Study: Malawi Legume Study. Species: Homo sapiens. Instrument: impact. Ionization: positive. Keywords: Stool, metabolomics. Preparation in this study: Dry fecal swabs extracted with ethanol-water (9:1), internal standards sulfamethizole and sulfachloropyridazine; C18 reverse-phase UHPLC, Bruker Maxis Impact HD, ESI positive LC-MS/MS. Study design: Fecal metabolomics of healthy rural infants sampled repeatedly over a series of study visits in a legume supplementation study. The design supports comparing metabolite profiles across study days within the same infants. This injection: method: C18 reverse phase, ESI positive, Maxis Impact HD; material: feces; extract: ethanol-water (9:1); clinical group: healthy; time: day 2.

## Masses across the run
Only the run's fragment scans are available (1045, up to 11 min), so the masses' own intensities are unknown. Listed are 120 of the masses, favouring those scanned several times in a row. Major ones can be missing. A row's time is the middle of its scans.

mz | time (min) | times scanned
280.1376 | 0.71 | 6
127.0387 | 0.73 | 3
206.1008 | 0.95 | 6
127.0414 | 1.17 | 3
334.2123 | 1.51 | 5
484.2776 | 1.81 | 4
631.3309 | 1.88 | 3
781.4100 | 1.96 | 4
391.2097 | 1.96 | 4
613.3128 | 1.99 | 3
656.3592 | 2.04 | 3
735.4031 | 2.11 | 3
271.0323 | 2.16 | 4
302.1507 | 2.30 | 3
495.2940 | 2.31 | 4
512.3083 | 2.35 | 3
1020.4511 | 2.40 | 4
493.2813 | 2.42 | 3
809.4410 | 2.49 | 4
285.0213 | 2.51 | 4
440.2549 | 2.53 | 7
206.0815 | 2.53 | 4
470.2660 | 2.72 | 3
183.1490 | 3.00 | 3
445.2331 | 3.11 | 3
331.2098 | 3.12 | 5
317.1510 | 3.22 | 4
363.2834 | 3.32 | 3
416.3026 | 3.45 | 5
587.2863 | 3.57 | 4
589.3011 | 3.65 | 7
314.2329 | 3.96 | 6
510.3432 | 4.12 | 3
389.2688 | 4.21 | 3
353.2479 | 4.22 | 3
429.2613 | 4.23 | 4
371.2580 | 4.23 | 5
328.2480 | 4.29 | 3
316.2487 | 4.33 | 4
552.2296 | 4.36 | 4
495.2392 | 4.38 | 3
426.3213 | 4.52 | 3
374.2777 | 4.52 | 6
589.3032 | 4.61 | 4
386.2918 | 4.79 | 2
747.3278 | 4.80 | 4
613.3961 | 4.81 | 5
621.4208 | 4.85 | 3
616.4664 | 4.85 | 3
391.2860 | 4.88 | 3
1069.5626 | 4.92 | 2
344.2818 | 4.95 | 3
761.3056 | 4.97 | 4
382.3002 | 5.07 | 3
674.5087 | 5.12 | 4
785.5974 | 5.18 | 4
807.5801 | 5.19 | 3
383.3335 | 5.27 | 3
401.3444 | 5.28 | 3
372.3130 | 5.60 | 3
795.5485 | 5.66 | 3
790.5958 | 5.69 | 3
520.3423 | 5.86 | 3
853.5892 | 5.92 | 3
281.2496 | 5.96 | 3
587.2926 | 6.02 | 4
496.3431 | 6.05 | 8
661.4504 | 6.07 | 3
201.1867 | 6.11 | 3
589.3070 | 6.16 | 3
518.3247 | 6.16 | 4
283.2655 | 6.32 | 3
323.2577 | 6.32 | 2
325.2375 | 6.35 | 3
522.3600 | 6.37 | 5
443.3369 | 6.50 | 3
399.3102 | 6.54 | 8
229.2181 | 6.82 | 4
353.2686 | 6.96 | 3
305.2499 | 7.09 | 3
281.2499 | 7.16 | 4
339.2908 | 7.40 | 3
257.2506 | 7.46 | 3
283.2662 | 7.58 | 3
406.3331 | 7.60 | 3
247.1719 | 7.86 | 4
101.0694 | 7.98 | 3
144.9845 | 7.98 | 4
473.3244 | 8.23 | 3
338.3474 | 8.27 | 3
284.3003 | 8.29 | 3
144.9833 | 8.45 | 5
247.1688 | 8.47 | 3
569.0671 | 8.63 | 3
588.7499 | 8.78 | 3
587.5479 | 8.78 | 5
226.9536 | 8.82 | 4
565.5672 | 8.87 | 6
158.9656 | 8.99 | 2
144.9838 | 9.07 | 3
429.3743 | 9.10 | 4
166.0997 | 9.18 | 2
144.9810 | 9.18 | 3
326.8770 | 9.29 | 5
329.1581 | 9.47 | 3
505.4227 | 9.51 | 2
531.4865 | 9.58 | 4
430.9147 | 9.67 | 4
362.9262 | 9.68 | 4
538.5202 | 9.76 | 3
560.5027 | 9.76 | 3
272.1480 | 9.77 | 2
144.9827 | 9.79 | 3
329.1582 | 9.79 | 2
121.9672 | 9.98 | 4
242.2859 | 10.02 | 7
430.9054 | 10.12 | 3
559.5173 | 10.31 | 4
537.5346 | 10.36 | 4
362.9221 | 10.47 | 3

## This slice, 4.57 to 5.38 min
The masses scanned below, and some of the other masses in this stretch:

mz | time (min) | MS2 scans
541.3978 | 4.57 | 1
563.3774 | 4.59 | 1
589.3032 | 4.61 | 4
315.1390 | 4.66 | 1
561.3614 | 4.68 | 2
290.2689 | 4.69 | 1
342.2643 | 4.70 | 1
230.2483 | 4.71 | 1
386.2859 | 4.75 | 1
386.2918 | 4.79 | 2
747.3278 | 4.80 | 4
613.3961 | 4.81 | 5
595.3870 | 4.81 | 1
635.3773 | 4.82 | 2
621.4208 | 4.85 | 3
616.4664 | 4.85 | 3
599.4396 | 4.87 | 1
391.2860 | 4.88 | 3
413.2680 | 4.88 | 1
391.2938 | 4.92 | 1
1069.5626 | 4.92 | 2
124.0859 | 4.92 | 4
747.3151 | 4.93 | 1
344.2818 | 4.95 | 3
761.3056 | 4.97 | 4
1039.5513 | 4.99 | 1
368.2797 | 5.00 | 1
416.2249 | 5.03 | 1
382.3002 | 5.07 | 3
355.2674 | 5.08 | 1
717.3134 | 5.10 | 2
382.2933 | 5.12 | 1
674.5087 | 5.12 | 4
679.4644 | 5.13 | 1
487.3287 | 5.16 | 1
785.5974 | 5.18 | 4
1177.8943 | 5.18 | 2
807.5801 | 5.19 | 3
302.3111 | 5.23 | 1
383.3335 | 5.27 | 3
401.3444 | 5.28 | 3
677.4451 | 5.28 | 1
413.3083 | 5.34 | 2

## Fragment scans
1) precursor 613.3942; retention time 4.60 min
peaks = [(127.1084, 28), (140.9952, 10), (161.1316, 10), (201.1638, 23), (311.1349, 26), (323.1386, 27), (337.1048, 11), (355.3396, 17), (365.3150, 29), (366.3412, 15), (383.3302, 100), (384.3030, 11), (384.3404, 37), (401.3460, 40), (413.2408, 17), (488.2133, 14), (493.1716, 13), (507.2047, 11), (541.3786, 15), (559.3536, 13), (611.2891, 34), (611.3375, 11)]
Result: Tentative composition C33H57O10+.

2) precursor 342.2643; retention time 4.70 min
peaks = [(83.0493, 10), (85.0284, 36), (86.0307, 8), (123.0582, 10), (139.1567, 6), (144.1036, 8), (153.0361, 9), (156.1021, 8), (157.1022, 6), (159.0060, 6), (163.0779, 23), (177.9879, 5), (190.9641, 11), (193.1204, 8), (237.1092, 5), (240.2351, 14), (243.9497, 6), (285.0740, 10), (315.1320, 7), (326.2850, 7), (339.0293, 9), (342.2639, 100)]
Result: Tentative composition C19H36NO4+.

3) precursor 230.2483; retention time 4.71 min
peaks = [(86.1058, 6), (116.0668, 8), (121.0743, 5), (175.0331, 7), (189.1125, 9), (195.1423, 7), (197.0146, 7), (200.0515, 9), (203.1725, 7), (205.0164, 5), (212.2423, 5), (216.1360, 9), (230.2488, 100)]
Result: Tentative composition C14H32NO+.

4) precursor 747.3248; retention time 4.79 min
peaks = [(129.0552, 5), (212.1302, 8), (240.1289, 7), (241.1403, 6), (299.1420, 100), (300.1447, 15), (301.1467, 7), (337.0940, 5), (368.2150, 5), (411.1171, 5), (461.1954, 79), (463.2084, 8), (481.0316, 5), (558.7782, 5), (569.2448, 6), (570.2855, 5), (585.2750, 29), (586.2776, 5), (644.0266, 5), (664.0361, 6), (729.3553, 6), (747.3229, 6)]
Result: Tentative composition C39H47N4O11+. A better scan would help confirm this. (p = 0.69).
Chance of each structure for C39H46N4O11 [M+H]+:
- C=CC1=C(C)C(=Cc2[nH]c(Cc3[nH]c(C=C4NC(=O)C(C)=C4C=C)c(C)c3CCC(=O)OCC3OC(O)C(O)C(O)C3O)c(CCC(=O)O)c2C)NC1=O 0.25
- C=CC1=C(C)C(=Cc2[nH]c(Cc3[nH]c(C=C4NC(=O)C(C)=C4C=C)c(C)c3CCC(=O)O)c(CCC(=O)OC3OC(CO)C(O)C(O)C3O)c2C)NC1=O 0.13
- other 0.62
Fragment ions:
- 747.3229: C39H47N4O11+ (precursor)
- 299.1420: C22H19O+
- 241.1403: C8H21N2O6+
- 129.0552: C6H9O3+

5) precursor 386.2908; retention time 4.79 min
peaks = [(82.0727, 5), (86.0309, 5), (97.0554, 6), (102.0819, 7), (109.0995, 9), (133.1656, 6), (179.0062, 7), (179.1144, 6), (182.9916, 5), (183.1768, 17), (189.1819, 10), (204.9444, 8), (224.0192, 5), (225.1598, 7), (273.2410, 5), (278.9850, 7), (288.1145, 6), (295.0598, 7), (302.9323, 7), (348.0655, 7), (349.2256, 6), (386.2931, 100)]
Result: Tentative composition C21H40NO5+. A better scan would help confirm this.

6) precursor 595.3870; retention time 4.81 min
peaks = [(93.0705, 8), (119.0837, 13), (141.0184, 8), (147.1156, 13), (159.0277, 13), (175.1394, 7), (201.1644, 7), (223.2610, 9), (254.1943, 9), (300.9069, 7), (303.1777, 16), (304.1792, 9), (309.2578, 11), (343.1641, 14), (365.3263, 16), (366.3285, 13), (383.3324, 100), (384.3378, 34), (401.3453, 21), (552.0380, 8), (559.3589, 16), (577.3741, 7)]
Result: Tentative composition C33H55O9+. (p = 0.81). Likely class: Steroids and steroid derivatives.
Fragment ions:
- 577.3741: C33H53O8+ loss of H2O
- 559.3589: C33H51O7+ loss of 2 H2O
- 383.3324: C27H43O+
- 309.2578: C23H33+
- 201.1644: C15H21+
- 159.0277: C6H7O5+
- 147.1156: C11H15+
- 141.0184: C6H5O4+
- 93.0705: C7H9+

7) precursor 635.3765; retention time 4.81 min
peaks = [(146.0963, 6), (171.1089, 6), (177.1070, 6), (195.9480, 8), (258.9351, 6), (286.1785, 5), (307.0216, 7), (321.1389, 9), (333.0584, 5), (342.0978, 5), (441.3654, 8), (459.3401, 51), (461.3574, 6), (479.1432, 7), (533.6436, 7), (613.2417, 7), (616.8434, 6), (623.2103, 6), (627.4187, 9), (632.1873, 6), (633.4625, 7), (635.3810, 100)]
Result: Tentative composition C33H56NaO10+.

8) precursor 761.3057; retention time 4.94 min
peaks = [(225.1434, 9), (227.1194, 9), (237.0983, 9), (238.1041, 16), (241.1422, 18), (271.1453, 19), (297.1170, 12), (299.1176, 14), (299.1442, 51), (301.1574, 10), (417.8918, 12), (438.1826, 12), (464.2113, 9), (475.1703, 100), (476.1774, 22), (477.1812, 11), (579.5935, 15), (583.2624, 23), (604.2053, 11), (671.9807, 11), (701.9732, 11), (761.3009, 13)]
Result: C39H45N4O12+; most likely C39H44N4O12 as [M+H]+. No structure assigned. (p = 0.71). Likely class: Tetrapyrroles and derivatives. A better scan would help confirm this.
Chance of each structure for C39H44N4O12 [M+H]+:
- Bilirubin glucuronide, C=CC1=C(C)C(=Cc2[nH]c(Cc3[nH]c(C=C4NC(=O)C(C)=C4C=C)c(C)c3CCC(=O)O)c(CCC(=O)OC3OC(C(=O)O)C(O)C(O)C3O)c2C)NC1=O 0.17
- mono(glucosyluronic acid)bilirubin, C=CC1=C(C)C(=Cc2[nH]c(Cc3[nH]c(C=C4NC(=O)C(C)=C4C=C)c(C)c3CCC(=O)OC3OC(C(=O)O)C(O)C(O)C3O)c(CCC(=O)O)c2C)NC1=O 0.10
- C=CC1=C(C)C(=Cc2[nH]c(Cc3[nH]c(C=C4NC(=O)C(C)=C4C=C)c(C)c3CCC(=O)O)c(CCC(=O)OC3C(O)OC(C(=O)O)C(O)C3O)c2C)NC1=O 0.03
- C=CC1=C(C)C(=CC2=NC(Cc3[nH]c(C=C4NC(=O)C(C)=C4C=C)c(C)c3CCC(=O)OC3OC(C(=O)O)C(O)C(O)C3O)C(CCC(=O)O)=C2C)NC1=O 0.03
- other 0.67
Fragment ions:
- 761.3009: C39H45N4O12+ (precursor)
- 476.1774: C20H30NO12+
- 464.2113: C20H34NO11+
- 438.1826: C27H24N3O3+
- 297.1170: C11H21O9+
- 271.1453: C16H19N2O2+
- 238.1041: C7H16N3O6+
- 227.1194: C14H15N2O+
- 225.1434: C8H21N2O5+

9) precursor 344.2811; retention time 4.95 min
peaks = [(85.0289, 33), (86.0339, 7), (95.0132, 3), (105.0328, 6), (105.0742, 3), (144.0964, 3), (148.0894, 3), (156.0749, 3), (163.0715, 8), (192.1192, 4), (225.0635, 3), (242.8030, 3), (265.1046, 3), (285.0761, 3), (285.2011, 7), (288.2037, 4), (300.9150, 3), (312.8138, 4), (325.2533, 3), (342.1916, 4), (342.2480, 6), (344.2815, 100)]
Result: Ion formula C19H38NO4+; adduct and structure open.

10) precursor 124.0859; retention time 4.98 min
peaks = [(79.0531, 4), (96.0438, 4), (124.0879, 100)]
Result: Tentative composition C6H10N3+. A better scan would help confirm this.

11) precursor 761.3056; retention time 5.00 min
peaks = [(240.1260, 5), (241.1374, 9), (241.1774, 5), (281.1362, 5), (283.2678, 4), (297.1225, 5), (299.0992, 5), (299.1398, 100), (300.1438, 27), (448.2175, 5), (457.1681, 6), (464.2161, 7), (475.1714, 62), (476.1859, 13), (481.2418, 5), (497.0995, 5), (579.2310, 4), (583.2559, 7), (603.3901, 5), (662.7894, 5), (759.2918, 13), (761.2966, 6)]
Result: Tentative composition C39H45N4O12+. (p = 0.59). Likely class: Tetrapyrroles and derivatives.
Chance of each structure for C39H44N4O12 [M+H]+:
- Bilirubin glucuronide, C=CC1=C(C)C(=Cc2[nH]c(Cc3[nH]c(C=C4NC(=O)C(C)=C4C=C)c(C)c3CCC(=O)O)c(CCC(=O)OC3OC(C(=O)O)C(O)C(O)C3O)c2C)NC1=O 0.22
- mono(glucosyluronic acid)bilirubin, C=CC1=C(C)C(=Cc2[nH]c(Cc3[nH]c(C=C4NC(=O)C(C)=C4C=C)c(C)c3CCC(=O)OC3OC(C(=O)O)C(O)C(O)C3O)c(CCC(=O)O)c2C)NC1=O 0.14
- C=CC1=C(C)C(=Cc2[nH]c(Cc3[nH]c(C=C4NC(=O)C(C)=C4C=C)c(C)c3CCC(=O)O)c(CCC(=O)OC3C(O)OC(C(=O)O)C(O)C3O)c2C)NC1=O 0.05
- C=CC1=C(C)C(=CC2=NC(Cc3[nH]c(C=C4NC(=O)C(C)=C4C=C)c(C)c3CCC(=O)OC3OC(C(=O)O)C(O)C(O)C3O)C(CCC(=O)O)=C2C)NC1=O 0.04
- C=CC1=C(C)C(=Cc2[nH]c(Cc3[nH]c(C=C4NC(=O)C(C)=C4C=C)c(C)c3CCC(=O)OC3C(O)C(O)OC(C(=O)O)C3O)c(CCC(=O)O)c2C)NC1=O 0.03
- other 0.52
Fragment ions:
- 497.0995: C27H17N2O8+
- 475.1714: C23H27N2O9+
- 299.1398: C17H19N2O3+
- 297.1225: C17H17N2O3+

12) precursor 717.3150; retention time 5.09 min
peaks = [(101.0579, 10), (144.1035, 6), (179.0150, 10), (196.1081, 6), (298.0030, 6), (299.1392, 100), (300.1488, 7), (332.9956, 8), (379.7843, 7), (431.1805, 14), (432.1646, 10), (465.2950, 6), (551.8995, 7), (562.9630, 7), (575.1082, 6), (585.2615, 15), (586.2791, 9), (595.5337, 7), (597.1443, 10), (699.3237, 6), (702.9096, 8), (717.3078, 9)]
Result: Tentative composition C38H45N4O10+. A better scan would help confirm this. (p = 0.69).
Chance of each structure for C38H44N4O10 [M+H]+:
- C=CC1=C(C)C(=Cc2[nH]c(Cc3[nH]c(C=C4NC(=O)C(C)=C4C=C)c(C)c3CCC(=O)O)c(CCC(=O)OC3OCC(O)C(O)C3O)c2C)NC1=O 0.25
- other 0.75
Fragment ions:
- 717.3078: C38H45N4O10+ (precursor)
- 585.2615: C34H37N2O7+ loss of C4H8N2O3
- 300.1488: C20H18N3+
- 299.1392: C17H19N2O3+
- 196.1081: C9H14N3O2+

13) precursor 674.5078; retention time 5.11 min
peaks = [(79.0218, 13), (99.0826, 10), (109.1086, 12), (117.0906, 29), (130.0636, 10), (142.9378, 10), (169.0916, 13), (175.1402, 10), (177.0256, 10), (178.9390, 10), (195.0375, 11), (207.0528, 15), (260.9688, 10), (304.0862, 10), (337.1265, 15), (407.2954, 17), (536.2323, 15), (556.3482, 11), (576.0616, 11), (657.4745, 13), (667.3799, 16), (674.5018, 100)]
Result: Tentative composition C33H72NO12+. A better scan would help confirm this.

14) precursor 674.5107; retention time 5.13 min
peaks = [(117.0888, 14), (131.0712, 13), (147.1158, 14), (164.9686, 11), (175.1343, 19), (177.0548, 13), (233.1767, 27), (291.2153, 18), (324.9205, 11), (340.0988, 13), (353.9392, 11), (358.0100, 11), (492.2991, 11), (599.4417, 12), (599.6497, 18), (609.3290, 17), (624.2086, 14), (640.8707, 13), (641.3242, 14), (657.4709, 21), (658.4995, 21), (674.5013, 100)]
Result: Tentative composition C33H72NO12+. A better scan would help confirm this.

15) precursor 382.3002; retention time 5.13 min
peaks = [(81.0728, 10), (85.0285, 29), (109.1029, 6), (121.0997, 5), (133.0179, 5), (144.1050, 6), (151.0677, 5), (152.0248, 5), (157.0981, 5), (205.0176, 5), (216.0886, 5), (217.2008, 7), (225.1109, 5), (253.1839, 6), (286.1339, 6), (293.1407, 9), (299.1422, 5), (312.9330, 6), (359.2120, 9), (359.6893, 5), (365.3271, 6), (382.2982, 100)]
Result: By mass alone: 85.0285 C4H5O2+.

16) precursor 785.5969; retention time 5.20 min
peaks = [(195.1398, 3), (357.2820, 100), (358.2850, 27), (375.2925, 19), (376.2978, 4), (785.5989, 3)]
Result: Ion formula C48H81O8+; adduct and structure open.

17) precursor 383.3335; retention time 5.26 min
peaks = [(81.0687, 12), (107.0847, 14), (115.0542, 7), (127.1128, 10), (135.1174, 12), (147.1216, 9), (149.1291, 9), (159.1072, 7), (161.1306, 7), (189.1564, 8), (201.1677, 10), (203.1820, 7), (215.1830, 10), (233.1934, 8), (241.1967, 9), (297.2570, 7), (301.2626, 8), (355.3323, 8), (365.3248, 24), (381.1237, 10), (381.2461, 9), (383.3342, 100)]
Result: Ion formula C27H43O+; adduct and structure open. A better scan would help confirm this.

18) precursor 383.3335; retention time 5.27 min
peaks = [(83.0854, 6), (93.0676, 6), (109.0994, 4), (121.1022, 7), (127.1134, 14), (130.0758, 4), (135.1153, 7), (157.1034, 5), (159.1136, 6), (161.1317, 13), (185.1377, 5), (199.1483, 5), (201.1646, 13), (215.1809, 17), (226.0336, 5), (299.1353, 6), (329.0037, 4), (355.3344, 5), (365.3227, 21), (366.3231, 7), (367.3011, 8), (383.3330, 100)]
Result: Tentative composition C27H43O+.

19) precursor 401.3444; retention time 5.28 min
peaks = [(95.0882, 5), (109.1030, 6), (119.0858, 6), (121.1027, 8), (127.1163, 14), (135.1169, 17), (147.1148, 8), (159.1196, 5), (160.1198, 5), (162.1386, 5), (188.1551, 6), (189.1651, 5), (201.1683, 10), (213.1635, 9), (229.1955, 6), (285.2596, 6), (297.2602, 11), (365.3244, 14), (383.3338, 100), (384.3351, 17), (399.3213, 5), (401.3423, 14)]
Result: Tentative composition C27H45O2+. (p = 0.84).
Chance of each structure for C27H44O2 [M+H]+:
- alfacalcidol, C=C1C(=CC=C2CCCC3(C)C2CCC3C(C)CCCC(C)C)CC(O)CC1O 0.25
- cholesta-5,7-dien-3beta,25-diol, CC(CCCC(C)(C)O)C1CCC2C3=CC=C4CC(O)CCC4(C)C3CCC21C 0.12
- 3beta-hydroxy-5-cholesten-26-al, CC(C=O)CCCC(C)C1CCC2C3CC=C4CC(O)CCC4(C)C3CCC12C 0.10
- 25-epoxycholesterol, CC(CCC1OC1(C)C)C1CCC2C3CC=C4CC(O)CCC4(C)C3CCC12C 0.08
- other 0.45
Fragment ions:
- 401.3423: C27H45O2+ (precursor)
- 383.3338: C27H43O+ loss of H2O
- 297.2602: C22H33+ loss of C5H12O2
- 285.2596: C21H33+ loss of C6H12O2
- 229.1955: C17H25+ loss of C10H20O2
- 213.1635: C16H21+ loss of C11H24O2
- 189.1651: C14H21+
- 135.1169: C10H15+
- 119.0858: C9H11+

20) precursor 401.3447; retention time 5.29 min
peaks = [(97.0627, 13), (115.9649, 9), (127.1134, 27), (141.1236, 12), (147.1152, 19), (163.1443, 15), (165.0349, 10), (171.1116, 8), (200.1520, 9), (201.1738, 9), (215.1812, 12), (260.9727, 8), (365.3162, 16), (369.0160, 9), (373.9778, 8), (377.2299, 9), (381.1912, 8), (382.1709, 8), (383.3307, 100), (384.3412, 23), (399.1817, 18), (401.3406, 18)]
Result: Ion formula C27H45O2+; adduct and structure open. A better scan would help confirm this. (p = 0.95).
Fragment ions:
- 401.3406: C27H45O2+ (precursor)
- 383.3307: C27H43O+ loss of H2O
- 215.1812: C16H23+ loss of C11H22O2

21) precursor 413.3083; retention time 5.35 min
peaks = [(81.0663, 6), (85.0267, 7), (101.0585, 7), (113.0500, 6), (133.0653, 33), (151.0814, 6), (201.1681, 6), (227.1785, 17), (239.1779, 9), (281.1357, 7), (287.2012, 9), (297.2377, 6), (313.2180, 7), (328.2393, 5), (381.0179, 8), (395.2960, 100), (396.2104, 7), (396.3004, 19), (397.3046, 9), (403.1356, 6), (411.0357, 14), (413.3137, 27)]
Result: Ion formula C27H41O3+; adduct and structure open. A better scan would help confirm this. (p = 0.93).
Fragment ions:
- 395.2960: C27H39O2+ loss of H2O
- 313.2180: C21H29O2+ loss of C6H12O
- 287.2012: C19H27O2+ loss of C8H14O
- 239.1779: C18H23+ loss of C9H18O3
- 227.1785: C17H23+ loss of C10H18O3
- 133.0653: C9H9O+
- 101.0585: C5H9O2+

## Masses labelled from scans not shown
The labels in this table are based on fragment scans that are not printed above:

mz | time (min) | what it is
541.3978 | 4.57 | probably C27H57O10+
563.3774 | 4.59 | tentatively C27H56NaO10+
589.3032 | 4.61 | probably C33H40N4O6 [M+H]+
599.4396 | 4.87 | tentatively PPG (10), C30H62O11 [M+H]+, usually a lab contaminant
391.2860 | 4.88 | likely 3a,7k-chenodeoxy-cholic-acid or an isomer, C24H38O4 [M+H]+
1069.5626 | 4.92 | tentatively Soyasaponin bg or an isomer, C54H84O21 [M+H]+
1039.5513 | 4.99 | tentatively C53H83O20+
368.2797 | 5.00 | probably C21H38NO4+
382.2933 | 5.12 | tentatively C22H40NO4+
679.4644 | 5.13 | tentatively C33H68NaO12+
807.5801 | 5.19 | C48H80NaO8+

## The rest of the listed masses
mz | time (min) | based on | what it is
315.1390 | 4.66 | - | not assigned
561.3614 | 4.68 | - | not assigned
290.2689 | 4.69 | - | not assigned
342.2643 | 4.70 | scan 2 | tentatively C19H36NO4+
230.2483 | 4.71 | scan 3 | tentatively C14H32NO+
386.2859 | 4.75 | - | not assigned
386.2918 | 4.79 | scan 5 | tentatively C21H40NO5+
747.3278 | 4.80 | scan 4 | tentatively C39H47N4O11+
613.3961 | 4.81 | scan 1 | tentatively C33H57O10+
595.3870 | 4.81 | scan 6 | tentatively C33H55O9+
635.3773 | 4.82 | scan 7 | tentatively C33H56NaO10+
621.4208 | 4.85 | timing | probably [M+Na]+ of the molecule that gives 599.4396 (tentatively PPG (10)), usually a lab contaminant
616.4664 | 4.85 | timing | probably [M+NH4]+ of the molecule that gives 599.4396 (tentatively PPG (10)), usually a lab contaminant
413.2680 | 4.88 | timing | probably [M+Na]+ of the molecule that gives 391.2860 (likely 3a,7k-chenodeoxy-cholic-acid or an isomer)
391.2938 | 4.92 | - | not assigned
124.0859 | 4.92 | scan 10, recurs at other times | tentatively C6H10N3+ (perhaps background, or a peak's tail)
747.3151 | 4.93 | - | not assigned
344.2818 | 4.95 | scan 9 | probably C19H38NO4+
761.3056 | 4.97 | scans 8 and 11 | probably C39H44N4O12 [M+H]+
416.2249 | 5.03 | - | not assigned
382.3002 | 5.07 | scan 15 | not assigned
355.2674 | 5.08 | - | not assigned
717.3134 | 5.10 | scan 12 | tentatively C38H45N4O10+
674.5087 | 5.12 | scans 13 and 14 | tentatively C33H72NO12+
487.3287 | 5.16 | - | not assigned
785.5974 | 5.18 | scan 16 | probably C48H81O8+
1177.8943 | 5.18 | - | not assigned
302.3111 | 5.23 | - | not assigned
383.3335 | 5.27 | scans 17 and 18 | probably C27H43O+
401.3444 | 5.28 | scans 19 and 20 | tentatively C27H45O2+
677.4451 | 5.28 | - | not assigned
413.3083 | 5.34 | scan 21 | probably C27H41O3+

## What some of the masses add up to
- At 4.87 min, 3 masses probably come from one molecule, tentatively PPG (10) (C30H62O11), usually a lab contaminant: 599.4396 [M+H]+, 621.4208 [M+Na]+ and 616.4664 [M+NH4]+.
- At 4.88 min, 2 masses probably come from one molecule, likely 3a,7k-chenodeoxy-cholic-acid or an isomer (C24H38O4): 391.2860 [M+H]+ and 413.2680 [M+Na]+.